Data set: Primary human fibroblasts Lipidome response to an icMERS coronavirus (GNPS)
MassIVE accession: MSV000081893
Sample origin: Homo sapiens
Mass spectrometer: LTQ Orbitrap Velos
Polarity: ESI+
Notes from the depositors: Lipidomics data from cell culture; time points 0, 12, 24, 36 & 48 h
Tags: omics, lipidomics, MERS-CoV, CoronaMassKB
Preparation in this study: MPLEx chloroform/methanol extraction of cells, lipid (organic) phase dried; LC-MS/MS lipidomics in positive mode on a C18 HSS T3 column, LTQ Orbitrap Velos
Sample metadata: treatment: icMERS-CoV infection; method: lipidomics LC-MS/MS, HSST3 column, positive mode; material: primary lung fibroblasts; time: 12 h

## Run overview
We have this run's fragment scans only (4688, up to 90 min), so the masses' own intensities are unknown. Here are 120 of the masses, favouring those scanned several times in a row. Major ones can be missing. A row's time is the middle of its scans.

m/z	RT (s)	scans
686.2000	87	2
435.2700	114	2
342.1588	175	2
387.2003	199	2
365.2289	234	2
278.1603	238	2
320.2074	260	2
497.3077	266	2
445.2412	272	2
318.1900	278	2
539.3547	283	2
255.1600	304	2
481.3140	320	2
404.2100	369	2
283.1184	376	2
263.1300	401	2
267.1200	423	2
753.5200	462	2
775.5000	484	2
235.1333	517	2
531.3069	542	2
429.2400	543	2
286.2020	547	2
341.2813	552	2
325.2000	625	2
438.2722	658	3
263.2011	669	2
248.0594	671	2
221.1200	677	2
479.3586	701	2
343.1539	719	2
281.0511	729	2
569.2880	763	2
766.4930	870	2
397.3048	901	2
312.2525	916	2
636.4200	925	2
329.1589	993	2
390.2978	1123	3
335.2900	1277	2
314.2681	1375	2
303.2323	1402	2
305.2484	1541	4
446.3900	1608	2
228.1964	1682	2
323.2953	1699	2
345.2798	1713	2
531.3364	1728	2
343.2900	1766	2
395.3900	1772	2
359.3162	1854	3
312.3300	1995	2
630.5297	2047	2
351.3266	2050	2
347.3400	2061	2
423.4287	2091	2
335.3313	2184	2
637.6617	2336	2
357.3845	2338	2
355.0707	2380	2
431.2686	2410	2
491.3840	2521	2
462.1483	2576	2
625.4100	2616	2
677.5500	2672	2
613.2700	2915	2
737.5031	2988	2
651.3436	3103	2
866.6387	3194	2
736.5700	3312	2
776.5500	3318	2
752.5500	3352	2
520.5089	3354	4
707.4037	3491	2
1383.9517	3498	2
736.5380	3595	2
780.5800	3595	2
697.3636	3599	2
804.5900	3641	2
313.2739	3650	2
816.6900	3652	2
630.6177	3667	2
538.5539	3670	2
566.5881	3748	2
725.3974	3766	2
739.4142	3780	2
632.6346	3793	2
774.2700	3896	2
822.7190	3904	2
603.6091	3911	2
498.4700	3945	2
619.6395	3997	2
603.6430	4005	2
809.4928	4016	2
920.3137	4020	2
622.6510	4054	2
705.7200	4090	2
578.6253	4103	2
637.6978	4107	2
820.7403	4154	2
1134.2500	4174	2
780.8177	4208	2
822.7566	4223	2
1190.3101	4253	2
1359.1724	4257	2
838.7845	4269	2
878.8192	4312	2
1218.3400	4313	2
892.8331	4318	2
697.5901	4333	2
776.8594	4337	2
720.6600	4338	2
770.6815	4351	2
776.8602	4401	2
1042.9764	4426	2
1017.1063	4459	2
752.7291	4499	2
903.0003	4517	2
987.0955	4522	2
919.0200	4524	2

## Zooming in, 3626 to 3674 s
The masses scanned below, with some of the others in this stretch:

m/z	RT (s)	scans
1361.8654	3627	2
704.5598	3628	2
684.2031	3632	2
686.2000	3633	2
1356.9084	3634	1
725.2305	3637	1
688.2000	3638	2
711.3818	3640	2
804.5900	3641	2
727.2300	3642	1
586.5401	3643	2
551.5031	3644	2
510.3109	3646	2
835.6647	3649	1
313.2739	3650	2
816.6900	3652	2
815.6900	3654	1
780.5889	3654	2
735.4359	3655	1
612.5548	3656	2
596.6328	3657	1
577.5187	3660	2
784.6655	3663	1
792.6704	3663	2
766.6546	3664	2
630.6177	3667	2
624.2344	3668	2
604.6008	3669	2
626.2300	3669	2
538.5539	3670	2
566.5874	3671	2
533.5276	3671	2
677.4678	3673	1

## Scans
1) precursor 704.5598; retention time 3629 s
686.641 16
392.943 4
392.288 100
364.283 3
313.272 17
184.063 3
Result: Best ion formula, uncertain: C39H79NO7P+.

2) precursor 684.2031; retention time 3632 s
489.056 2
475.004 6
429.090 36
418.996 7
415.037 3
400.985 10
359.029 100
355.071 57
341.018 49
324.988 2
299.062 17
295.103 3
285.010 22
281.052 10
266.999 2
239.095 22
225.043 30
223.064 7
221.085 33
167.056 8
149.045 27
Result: Reads as siloxane background ion.

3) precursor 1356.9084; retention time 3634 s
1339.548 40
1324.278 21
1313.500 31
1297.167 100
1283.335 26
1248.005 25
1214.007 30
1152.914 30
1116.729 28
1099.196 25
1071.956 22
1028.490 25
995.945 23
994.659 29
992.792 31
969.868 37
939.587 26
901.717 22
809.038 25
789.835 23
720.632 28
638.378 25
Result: Best ion formula, uncertain: C68H130N3O23+. This ion alone may not settle the call.

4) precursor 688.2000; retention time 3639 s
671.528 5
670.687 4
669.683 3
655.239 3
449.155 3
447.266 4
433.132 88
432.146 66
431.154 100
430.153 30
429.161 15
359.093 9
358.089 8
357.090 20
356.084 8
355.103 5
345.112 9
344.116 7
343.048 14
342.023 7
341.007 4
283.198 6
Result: Formula candidates: C36H34NO13+ 0.13.

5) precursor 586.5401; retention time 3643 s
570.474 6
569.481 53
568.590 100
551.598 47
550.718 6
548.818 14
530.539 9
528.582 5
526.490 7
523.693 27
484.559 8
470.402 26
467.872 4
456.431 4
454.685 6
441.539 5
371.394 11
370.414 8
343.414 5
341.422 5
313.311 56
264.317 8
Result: Best ion formula, uncertain: C35H72NO5+. A better scan would help confirm this.

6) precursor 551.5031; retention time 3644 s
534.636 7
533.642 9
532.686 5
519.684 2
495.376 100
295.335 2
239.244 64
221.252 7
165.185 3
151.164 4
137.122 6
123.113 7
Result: Composition C35H67O4+; not identified further. A better scan would help confirm this.

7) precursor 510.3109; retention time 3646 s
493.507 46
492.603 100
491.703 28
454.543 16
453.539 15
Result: Composition C33H40N3O2+; not identified further. A better scan would help confirm this.

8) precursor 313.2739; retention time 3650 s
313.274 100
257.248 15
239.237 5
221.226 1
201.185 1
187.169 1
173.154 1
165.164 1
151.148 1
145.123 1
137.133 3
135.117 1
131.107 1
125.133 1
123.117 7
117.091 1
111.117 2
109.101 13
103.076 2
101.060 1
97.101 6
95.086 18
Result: Likely the lipid MG 16:0 (C19H38O4, [M+H-H2O]+).

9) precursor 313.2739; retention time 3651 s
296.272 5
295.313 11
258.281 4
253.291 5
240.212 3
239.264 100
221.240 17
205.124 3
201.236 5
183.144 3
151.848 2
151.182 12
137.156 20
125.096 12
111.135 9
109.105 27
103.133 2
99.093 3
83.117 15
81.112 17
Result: Best ion formula, uncertain: C19H37O3+. A better scan would help confirm this. Some main peaks are unassigned, so the spectrum may be mixed.

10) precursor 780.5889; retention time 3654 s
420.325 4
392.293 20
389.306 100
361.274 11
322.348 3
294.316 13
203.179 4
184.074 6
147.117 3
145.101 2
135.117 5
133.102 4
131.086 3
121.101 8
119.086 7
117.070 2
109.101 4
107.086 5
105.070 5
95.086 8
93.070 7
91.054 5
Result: Best ion formula, uncertain: C45H83NO7P+. A better scan would help confirm this.

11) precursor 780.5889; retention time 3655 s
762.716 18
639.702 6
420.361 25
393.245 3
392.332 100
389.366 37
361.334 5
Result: A weak lead: PE O-40:5, C45H82NO7P, [M+H]+.

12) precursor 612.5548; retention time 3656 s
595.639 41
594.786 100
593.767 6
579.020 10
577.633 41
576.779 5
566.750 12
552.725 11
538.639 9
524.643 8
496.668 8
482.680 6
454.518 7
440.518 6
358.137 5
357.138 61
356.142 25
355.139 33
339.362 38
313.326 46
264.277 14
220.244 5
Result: Composition C37H74NO5+; not identified further. A better scan would help confirm this. Some main peaks are unassigned, so the spectrum may be mixed.

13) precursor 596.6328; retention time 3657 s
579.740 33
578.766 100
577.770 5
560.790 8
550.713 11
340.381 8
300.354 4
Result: Reads as inorganic or metal-containing ion.

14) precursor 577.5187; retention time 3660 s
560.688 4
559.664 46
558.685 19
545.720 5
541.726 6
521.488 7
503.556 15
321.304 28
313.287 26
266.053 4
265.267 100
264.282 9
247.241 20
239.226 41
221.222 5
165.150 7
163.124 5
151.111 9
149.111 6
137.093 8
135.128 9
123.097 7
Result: Composition C37H69O4+; not identified further. A better scan would help confirm this.

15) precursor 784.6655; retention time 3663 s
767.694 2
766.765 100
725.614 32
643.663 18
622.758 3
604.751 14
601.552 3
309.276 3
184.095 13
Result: Best ion formula, uncertain: C46H90NO8+. A better scan would help confirm this. Some main peaks are unassigned, so the spectrum may be mixed.

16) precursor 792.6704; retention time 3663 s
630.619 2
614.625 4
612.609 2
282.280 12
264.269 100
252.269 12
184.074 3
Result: A weak lead: HexCer 42:2;O2, C48H91NO8, [M+H-H2O]+.

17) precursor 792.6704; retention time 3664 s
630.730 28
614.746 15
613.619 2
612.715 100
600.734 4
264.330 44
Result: Composition C48H90NO7+; not identified further. A better scan would help confirm this. Some main peaks are unassigned, so the spectrum may be mixed.

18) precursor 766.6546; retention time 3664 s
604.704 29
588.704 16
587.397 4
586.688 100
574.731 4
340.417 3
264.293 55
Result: Composition C46H88NO7+; not identified further. A better scan would help confirm this. Some main peaks are unassigned, so the spectrum may be mixed.

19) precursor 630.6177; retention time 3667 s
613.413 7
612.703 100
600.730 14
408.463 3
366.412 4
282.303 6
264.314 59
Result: Reads as inorganic or metal-containing ion.

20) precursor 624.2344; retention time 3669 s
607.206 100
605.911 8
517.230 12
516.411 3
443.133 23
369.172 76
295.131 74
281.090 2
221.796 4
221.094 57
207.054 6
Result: Reads as siloxane background ion. A better scan would help confirm this.

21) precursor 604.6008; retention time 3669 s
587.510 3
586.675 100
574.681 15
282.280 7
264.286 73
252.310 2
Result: Best ion formula, uncertain: C40H78NO2+. A better scan would help confirm this. Some main peaks are unassigned, so the spectrum may be mixed.

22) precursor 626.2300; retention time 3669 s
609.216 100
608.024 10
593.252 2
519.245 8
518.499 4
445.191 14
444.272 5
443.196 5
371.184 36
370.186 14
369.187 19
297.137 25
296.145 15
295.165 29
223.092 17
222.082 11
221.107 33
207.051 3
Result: Reads as siloxane background ion. A better scan would help confirm this.

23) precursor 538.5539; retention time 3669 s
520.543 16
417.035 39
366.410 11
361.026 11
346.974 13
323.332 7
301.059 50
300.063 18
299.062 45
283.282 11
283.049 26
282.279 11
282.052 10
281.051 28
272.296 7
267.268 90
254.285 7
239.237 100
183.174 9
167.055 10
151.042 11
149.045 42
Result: Mass differences fit H2O to 520.543.

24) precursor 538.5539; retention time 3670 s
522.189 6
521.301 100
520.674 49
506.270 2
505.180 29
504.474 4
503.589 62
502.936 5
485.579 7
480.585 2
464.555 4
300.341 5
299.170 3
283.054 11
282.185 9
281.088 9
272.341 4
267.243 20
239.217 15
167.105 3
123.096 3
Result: Best ion formula, uncertain: C35H72NO2+. A better scan would help confirm this. Some main peaks are unassigned, so the spectrum may be mixed.

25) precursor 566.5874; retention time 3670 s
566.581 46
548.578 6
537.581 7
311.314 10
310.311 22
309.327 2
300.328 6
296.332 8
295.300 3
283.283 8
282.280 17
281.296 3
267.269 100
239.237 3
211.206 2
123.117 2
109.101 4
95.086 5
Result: C37H76NO2+; most likely C37H75NO2 as [M+H]+. No structure assigned. A better scan would help confirm this.

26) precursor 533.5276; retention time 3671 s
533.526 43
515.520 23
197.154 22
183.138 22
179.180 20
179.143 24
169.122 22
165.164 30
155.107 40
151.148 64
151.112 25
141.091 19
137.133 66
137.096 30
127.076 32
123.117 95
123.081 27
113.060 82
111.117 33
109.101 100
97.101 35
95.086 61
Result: Mass differences fit H2O to 515.520. Peaks explained: 137.133 C10H17+, 123.117 C9H15+, 113.060 C6H9O2+, 109.101 C8H13+. C36H69O2+; most likely C36H68O2 as [M+H]+. No structure assigned.

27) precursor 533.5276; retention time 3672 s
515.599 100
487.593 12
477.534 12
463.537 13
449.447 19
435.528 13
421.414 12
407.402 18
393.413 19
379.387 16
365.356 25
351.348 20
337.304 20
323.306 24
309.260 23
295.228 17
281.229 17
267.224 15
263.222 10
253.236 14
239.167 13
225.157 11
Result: Composition C36H69O2+; not identified further. A better scan would help confirm this. Some main peaks are unassigned, so the spectrum may be mixed.

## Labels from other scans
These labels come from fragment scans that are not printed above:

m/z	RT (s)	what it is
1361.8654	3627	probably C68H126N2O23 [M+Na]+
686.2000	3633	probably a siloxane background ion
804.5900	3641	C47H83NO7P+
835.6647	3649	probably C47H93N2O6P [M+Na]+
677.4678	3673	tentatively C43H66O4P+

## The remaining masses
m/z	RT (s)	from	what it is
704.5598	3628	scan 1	tentatively C39H79NO7P+
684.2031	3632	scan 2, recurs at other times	probably a siloxane background ion (perhaps background, or a peak's tail)
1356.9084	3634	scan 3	tentatively C68H130N3O23+
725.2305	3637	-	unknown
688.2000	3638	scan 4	unknown
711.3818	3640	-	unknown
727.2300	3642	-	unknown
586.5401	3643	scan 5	tentatively C35H72NO5+
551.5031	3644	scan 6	probably C35H67O4+
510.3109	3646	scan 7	probably C33H40N3O2+
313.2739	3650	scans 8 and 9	likely MG 16:0, C19H38O4 [M+H-H2O]+
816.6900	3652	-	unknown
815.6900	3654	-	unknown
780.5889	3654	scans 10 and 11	tentatively PE O-40:5, C45H82NO7P [M+H]+
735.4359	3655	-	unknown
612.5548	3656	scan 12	probably C37H74NO5+ (the spectrum may be mixed)
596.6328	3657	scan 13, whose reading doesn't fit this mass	unknown
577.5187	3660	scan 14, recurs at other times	probably C37H69O4+ (perhaps background, or a peak's tail)
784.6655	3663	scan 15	tentatively C46H90NO8+ (the spectrum may be mixed)
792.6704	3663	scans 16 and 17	tentatively HexCer 42:2;O2, C48H91NO8 [M+H-H2O]+
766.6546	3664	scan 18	probably C46H88NO7+ (the spectrum may be mixed)
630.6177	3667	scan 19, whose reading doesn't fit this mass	unknown
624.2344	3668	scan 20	probably a siloxane background ion
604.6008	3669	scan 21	tentatively C40H78NO2+ (the spectrum may be mixed)
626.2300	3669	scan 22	probably a siloxane background ion
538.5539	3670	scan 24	tentatively C35H72NO2+ (the spectrum may be mixed)
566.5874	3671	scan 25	probably C37H75NO2 [M+H]+
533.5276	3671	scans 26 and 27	probably C36H68O2 [M+H]+